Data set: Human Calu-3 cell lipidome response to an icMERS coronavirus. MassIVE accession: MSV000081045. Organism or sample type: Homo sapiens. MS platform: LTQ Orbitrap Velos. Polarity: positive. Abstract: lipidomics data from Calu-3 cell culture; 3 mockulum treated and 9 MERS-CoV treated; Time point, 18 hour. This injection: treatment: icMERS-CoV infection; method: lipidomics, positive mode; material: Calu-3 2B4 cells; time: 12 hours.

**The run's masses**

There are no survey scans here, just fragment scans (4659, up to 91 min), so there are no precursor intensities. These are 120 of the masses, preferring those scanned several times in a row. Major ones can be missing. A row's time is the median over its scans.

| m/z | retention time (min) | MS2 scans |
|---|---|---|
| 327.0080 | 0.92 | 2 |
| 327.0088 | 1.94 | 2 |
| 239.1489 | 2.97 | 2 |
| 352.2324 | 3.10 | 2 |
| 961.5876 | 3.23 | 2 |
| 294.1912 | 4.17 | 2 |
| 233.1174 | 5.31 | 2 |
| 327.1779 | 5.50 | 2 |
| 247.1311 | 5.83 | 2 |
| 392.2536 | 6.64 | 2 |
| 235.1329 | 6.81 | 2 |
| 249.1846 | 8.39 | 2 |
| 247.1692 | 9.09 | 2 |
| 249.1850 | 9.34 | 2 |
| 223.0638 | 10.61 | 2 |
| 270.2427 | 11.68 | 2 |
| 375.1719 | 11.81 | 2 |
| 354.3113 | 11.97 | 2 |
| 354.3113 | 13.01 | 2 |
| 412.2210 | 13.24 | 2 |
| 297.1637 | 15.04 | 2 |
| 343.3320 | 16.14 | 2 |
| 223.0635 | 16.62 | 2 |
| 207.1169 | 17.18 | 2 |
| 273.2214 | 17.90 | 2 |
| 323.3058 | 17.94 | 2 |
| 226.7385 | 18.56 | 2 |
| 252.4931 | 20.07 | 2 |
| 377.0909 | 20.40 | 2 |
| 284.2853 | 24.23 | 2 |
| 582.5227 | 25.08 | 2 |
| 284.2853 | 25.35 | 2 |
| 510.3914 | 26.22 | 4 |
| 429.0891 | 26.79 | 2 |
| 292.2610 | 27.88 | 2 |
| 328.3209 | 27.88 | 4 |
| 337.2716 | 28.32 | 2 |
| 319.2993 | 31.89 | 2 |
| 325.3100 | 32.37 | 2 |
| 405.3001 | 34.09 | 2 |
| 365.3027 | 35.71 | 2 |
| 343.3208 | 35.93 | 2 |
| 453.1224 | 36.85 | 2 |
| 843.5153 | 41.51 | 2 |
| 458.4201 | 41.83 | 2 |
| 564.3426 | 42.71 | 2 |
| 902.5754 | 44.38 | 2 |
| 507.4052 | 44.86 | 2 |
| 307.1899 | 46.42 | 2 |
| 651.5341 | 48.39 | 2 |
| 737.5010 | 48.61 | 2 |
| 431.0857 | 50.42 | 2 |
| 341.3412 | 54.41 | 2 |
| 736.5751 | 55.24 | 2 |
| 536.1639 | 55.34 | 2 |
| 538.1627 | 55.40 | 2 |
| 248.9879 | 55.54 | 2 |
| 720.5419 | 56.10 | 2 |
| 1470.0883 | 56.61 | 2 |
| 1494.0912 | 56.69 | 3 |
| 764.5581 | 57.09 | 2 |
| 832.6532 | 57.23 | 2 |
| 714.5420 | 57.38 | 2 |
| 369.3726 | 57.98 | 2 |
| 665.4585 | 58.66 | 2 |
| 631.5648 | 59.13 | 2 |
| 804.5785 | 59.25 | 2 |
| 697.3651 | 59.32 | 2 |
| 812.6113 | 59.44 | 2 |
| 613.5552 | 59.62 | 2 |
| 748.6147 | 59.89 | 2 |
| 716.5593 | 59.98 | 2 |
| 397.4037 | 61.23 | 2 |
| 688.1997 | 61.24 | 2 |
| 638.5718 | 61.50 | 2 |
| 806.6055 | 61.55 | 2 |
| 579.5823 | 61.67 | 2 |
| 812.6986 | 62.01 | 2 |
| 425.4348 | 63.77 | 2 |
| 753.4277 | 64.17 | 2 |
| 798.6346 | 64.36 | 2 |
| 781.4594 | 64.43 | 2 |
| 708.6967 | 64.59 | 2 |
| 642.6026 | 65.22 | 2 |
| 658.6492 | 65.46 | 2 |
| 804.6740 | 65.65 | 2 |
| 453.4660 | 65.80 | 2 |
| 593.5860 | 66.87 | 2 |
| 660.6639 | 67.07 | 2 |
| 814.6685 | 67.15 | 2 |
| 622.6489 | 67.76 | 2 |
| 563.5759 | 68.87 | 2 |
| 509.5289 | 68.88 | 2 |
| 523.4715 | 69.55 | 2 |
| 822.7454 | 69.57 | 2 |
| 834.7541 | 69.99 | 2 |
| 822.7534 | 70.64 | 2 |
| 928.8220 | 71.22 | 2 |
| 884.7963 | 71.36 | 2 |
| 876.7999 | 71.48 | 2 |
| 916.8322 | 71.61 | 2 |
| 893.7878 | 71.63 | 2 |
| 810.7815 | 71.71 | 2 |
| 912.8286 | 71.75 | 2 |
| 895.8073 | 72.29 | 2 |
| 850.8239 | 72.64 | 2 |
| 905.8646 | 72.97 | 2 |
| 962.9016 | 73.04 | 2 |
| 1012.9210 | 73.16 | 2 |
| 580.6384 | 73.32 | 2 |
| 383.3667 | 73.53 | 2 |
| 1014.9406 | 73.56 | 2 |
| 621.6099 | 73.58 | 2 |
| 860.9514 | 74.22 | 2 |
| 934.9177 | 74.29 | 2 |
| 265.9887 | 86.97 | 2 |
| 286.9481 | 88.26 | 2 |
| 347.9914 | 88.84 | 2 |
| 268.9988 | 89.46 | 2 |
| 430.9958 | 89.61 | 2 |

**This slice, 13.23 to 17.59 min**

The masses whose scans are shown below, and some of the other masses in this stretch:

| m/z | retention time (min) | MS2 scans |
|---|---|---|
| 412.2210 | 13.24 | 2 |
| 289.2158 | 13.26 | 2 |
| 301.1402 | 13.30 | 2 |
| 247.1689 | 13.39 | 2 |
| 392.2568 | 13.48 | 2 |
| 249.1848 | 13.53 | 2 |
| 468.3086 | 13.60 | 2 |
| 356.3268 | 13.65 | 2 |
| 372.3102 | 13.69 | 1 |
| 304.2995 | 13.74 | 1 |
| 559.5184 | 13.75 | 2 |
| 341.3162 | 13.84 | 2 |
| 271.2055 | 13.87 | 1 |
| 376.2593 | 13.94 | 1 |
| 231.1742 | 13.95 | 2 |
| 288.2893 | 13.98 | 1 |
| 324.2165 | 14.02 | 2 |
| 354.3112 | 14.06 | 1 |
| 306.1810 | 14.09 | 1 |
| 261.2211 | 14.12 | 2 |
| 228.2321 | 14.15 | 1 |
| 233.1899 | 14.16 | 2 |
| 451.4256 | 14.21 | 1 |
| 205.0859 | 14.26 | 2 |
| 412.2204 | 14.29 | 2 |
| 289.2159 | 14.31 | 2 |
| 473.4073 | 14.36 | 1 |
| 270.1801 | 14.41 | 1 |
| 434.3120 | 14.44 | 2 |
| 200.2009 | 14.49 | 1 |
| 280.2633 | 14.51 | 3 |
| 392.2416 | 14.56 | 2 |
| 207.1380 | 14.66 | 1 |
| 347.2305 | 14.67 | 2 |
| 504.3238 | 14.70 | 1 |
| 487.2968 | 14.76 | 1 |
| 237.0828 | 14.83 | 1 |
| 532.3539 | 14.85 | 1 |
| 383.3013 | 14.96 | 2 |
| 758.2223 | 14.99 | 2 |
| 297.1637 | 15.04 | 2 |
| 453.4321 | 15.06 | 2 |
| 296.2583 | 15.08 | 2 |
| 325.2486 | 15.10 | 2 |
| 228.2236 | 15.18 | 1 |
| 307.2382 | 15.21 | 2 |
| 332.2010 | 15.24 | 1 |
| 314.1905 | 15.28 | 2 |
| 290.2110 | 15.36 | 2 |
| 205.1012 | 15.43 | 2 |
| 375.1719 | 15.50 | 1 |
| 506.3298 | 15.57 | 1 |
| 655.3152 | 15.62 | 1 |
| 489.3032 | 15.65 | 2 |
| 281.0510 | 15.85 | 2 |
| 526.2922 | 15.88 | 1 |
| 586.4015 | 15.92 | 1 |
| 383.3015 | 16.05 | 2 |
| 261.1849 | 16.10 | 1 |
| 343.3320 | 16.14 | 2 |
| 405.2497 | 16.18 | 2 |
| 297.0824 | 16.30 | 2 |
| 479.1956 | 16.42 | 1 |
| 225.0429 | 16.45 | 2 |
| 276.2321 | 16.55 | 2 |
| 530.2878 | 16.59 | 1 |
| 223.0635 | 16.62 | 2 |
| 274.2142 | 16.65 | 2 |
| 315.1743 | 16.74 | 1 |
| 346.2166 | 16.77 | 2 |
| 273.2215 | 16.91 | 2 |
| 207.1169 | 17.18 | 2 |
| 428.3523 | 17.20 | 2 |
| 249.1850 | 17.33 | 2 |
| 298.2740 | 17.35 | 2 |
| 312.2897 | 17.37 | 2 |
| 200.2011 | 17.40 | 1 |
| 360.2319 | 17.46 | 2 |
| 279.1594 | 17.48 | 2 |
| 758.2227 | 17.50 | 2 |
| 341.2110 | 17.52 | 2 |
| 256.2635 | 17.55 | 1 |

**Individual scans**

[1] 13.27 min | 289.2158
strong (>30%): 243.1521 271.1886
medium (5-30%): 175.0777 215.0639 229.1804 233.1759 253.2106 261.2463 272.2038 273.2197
Composition C19H29O2+; not identified further. A better scan would help confirm this. Much of the strong signal is not assigned to this ion.

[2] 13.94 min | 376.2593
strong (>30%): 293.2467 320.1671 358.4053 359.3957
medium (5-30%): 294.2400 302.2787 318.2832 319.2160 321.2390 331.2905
Tentative composition C21H34N3O3+. A better scan would help confirm this.

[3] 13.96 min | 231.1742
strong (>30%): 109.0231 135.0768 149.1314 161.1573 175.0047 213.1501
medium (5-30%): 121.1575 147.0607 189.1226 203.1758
Composition C16H23O+; not identified further. A better scan would help confirm this. Much of the strong signal is not assigned to this ion.

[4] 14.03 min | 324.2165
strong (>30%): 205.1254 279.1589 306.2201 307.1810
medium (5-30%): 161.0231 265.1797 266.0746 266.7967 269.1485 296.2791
Composition C18H30NO4+; not identified further.

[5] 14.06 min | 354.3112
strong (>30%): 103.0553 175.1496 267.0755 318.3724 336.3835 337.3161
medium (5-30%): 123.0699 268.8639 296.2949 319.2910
Likely siloxane background ion. A better scan would help confirm this.

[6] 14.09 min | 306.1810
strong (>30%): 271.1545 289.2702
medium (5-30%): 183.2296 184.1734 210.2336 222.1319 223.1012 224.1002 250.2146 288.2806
Tentative composition C16H24N3O3+. A better scan would help confirm this.

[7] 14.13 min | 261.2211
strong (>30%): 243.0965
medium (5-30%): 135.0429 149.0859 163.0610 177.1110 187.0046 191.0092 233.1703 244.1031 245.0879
Composition C18H29O+; not identified further. A better scan would help confirm this. Much of the strong signal is not assigned to this ion.

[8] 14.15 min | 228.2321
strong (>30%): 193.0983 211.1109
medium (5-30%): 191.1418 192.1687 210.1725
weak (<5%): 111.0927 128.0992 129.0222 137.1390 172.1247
Tentative composition C14H30NO+. A better scan would help confirm this. Much of the strong signal is not assigned to this ion.

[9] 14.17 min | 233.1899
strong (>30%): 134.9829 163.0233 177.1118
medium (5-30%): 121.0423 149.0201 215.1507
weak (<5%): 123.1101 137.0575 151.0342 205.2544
Composition C16H25O+; not identified further. A better scan would help confirm this. Much of the strong signal is not assigned to this ion.

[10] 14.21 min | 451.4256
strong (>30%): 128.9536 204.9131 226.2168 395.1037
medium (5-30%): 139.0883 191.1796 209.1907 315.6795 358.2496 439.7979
Tentative composition C28H55N2O2+. This ion alone may not settle the call.

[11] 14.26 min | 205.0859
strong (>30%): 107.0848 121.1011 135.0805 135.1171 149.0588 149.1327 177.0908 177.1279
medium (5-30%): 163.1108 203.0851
Tentative composition C12H13O3+.

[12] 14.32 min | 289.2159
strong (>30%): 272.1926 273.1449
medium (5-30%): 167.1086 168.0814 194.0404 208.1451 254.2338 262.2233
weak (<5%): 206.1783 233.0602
Composition C19H29O2+; not identified further. A better scan would help confirm this.

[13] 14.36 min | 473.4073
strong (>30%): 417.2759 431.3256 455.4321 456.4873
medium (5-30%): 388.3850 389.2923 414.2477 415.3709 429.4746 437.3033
Tentative composition C28H54N2NaO2+. This ion alone may not settle the call. Much of the strong signal is not assigned to this ion.

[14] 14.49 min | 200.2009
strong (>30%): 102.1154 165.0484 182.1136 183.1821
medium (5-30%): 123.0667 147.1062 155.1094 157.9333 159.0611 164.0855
Tentative composition C12H26NO+.

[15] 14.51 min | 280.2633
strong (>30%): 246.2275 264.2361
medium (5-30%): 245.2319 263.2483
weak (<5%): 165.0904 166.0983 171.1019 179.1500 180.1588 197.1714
Tentative composition C18H34NO+. A better scan would help confirm this. Much of the strong signal is not assigned to this ion.

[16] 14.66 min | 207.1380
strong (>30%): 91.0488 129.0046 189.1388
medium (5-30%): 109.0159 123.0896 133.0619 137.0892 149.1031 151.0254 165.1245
Composition C13H19O2+; not identified further. A better scan would help confirm this. Much of the strong signal is not assigned to this ion.

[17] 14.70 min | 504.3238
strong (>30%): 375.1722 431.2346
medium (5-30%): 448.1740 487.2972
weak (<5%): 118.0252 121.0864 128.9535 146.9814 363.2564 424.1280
Tentative composition C29H47NO4P+.
Structure candidates for C29H43O4P [M+NH4]+, most likely first:
- CC(C)(C)c1cc2c(c(C(C)(C)C)c1)OP(=O)(O)Oc1c(cc(C(C)(C)C)cc1C(C)(C)C)C2 (0.47)
- something else (0.53)

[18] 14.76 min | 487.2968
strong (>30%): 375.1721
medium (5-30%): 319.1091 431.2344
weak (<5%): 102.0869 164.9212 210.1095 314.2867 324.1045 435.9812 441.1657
Tentatively CC(C)(C)c1cc2c(c(C(C)(C)C)c1)OP(=O)(O)Oc1c(cc(C(C)(C)C)cc1C(C)(C)C)C2 (C29H43O4P, [M+H]+). Class: Organic phosphoric acids and derivatives.
Structure candidates for C29H43O4P [M+H]+, most likely first:
- CC(C)(C)c1cc2c(c(C(C)(C)C)c1)OP(=O)(O)Oc1c(cc(C(C)(C)C)cc1C(C)(C)C)C2 (0.52)
- CC(C)(C)c1ccc2c(C(C)(C)C)c1Cc1c(C(C)(C)C)ccc(c1C(C)(C)C)OP(=O)(O)O2 (0.04)
- COP1(=O)Oc2c(cc(C(C)(C)C)cc2C(C)(C)C)-c2cc(C(C)(C)C)cc(C(C)(C)C)c2O1 (0.04)
- CC(C)(C)c1cc2c(c(C(C)(C)C)c1)Cc1c(cc(C(C)(C)C)cc1C(C)(C)C)OP(=O)(O)O2 (0.04)
- something else (0.36)

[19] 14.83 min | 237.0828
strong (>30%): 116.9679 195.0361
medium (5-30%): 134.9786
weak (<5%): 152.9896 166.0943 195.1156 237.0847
Likely inorganic or metal-containing ion.

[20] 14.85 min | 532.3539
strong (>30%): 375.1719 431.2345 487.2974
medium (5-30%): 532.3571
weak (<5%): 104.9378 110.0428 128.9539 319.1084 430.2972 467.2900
Tentative formulas, best first: C31H51NO4P+ 0.34. Losses from the precursor: C2H7N to 487.2974.

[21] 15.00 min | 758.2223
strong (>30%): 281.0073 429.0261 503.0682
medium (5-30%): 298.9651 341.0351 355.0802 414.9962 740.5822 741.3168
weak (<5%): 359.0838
Likely siloxane background ion. A better scan would help confirm this.

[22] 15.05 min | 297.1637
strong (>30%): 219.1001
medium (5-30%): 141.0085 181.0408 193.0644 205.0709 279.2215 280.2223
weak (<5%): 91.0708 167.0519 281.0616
Composition C23H21+; not identified further. A better scan would help confirm this. Much of the strong signal is not assigned to this ion.

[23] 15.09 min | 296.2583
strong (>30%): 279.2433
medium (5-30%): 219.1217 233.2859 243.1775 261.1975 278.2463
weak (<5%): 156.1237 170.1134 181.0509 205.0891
Composition C18H34NO2+; not identified further. A better scan would help confirm this. Much of the strong signal is not assigned to this ion.

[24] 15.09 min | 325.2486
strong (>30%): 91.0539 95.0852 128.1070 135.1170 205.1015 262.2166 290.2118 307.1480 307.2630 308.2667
Tentative composition C18H33N2O3+. A better scan would help confirm this.

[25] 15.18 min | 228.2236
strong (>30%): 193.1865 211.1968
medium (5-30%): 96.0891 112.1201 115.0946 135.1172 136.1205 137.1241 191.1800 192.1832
Losses from the precursor: NH3 to 211.1968, H2O + NH3 to 193.1865.

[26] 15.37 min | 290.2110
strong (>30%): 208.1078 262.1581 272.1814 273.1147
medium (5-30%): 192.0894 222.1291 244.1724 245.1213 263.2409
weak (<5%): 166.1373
Tentative composition C18H28NO2+. Much of the strong signal is not assigned to this ion.

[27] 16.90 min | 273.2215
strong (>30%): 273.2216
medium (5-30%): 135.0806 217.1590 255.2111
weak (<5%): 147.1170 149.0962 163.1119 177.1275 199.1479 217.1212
Fragments: 255.2111 C19H27+, 217.1590 C15H21O+, 147.1170 C11H15+, 135.0806 C9H11O+. Composition C19H29O+; not identified further.

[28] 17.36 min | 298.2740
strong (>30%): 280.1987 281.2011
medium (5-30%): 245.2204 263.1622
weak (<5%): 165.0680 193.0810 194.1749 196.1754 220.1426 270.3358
Tentative composition C18H36NO2+. A better scan would help confirm this. Much of the strong signal is not assigned to this ion.

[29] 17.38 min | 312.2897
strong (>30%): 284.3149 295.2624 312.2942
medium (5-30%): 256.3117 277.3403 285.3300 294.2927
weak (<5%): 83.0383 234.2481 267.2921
Tentative composition C19H38NO2+. Much of the strong signal is not assigned to this ion.

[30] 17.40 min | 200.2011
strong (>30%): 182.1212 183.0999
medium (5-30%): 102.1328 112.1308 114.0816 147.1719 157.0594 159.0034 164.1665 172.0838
Tentative composition C12H26NO+. A better scan would help confirm this. Much of the strong signal is not assigned to this ion.

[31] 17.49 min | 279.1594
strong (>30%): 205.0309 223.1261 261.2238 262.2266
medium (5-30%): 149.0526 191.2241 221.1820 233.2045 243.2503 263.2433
Composition C16H23O4+; not identified further. A better scan would help confirm this. Much of the strong signal is not assigned to this ion.

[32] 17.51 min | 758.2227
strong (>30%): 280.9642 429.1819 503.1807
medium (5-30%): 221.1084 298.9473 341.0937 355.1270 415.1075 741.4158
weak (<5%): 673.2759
Likely siloxane background ion. A better scan would help confirm this.

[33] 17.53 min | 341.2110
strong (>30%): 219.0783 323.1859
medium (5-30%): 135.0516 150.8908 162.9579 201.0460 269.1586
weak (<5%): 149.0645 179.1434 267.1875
Composition C22H29O3+; not identified further. A better scan would help confirm this. Much of the strong signal is not assigned to this ion.

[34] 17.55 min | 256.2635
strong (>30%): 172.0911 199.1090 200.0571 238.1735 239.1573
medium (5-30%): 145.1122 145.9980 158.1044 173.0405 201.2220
Tentative composition C16H34NO+. A better scan would help confirm this.

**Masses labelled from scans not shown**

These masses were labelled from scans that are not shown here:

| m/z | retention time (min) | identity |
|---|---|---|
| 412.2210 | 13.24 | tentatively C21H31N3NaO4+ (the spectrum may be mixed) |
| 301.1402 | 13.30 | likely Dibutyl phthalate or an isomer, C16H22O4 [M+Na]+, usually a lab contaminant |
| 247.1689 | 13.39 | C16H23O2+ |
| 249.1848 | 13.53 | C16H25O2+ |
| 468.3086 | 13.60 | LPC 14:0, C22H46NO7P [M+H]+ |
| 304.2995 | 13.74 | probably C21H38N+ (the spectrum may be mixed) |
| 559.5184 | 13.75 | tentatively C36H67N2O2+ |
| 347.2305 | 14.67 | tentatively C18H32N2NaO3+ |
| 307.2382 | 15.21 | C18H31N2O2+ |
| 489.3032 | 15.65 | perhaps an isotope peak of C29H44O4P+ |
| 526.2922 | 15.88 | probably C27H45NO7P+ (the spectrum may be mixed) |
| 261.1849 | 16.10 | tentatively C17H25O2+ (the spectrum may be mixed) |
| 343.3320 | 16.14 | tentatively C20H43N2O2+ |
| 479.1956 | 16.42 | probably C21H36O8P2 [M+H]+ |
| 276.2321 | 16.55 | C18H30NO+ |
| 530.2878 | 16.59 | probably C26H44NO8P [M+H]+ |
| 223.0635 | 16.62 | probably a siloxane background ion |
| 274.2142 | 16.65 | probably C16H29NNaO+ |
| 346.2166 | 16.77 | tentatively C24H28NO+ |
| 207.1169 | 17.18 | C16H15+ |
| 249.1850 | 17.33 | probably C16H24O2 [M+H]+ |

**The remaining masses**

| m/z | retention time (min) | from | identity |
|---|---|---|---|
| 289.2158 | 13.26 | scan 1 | probably C19H29O2+ (the spectrum may be mixed) |
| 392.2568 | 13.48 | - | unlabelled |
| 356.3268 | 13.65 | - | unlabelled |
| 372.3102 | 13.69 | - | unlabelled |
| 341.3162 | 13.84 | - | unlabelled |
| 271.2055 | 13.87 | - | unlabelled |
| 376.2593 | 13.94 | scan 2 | tentatively C21H34N3O3+ |
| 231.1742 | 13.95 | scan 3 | probably C16H23O+ (the spectrum may be mixed) |
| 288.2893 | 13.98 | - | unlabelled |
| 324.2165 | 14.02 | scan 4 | probably C18H30NO4+ |
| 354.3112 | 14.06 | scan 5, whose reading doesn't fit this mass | unlabelled |
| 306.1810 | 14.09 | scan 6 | tentatively C16H24N3O3+ |
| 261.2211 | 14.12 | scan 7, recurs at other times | probably C18H29O+ (the spectrum may be mixed) (perhaps background, or a peak's tail) |
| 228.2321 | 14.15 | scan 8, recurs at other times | tentatively C14H30NO+ (the spectrum may be mixed) (perhaps background, or a peak's tail) |
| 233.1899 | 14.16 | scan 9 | probably C16H25O+ (the spectrum may be mixed) |
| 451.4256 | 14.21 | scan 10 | tentatively C28H55N2O2+ |
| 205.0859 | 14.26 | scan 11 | tentatively C12H13O3+ |
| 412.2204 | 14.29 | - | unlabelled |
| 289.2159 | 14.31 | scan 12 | probably C19H29O2+ |
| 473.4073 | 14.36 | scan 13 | tentatively C28H54N2NaO2+ (the spectrum may be mixed) |
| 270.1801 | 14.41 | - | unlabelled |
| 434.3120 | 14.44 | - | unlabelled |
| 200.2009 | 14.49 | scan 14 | tentatively C12H26NO+ |
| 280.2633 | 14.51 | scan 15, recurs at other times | tentatively C18H34NO+ (the spectrum may be mixed) (perhaps background, or a peak's tail) |
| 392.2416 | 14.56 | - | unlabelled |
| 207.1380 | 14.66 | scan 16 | probably C13H19O2+ (the spectrum may be mixed) |
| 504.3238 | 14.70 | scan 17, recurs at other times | tentatively C29H47NO4P+ (perhaps background, or a peak's tail) |
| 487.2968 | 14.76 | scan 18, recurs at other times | tentatively CC(C)(C)c1cc2c(c(C(C)(C)C)c1)OP(=O)(O)Oc1c(cc(C(C)(C)C)cc1C(C)(C)C)C2, C29H43O4P [M+H]+, usually a lab contaminant (perhaps background, or a peak's tail) |
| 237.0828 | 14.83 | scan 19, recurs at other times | probably an inorganic or metal-containing ion (perhaps background, or a peak's tail) |
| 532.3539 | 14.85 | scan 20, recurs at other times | unlabelled (perhaps background, or a peak's tail) |
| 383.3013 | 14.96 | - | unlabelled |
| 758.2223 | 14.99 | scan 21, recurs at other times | probably a siloxane background ion (perhaps background, or a peak's tail) |
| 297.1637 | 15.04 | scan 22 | probably C23H21+ (the spectrum may be mixed) |
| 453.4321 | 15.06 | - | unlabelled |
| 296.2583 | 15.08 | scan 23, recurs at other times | probably C18H34NO2+ (the spectrum may be mixed) (perhaps background, or a peak's tail) |
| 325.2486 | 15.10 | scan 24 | tentatively C18H33N2O3+ |
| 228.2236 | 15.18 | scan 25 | unlabelled |
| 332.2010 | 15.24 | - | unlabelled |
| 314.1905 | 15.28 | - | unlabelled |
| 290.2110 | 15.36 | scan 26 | tentatively C18H28NO2+ (the spectrum may be mixed) |
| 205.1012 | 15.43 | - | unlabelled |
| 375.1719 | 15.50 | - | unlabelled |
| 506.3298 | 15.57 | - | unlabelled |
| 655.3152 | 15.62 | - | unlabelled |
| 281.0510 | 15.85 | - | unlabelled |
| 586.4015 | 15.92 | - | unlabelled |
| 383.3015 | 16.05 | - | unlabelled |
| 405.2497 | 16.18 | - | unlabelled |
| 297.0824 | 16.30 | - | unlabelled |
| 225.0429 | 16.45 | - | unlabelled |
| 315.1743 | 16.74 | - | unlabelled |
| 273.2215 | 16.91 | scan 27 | C19H29O+ |
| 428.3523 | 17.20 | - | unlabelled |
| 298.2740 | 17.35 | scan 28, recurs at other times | tentatively C18H36NO2+ (the spectrum may be mixed) (perhaps background, or a peak's tail) |
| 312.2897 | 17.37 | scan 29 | tentatively C19H38NO2+ (the spectrum may be mixed) |
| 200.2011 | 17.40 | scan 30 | tentatively C12H26NO+ (the spectrum may be mixed) |
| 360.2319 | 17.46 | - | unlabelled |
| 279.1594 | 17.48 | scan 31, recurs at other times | probably C16H23O4+ (the spectrum may be mixed) (perhaps background, or a peak's tail) |
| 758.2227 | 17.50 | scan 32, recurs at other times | probably a siloxane background ion (perhaps background, or a peak's tail) |
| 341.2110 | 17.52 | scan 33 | probably C22H29O3+ (the spectrum may be mixed) |
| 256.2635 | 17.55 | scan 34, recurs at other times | tentatively C16H34NO+ (perhaps background, or a peak's tail) |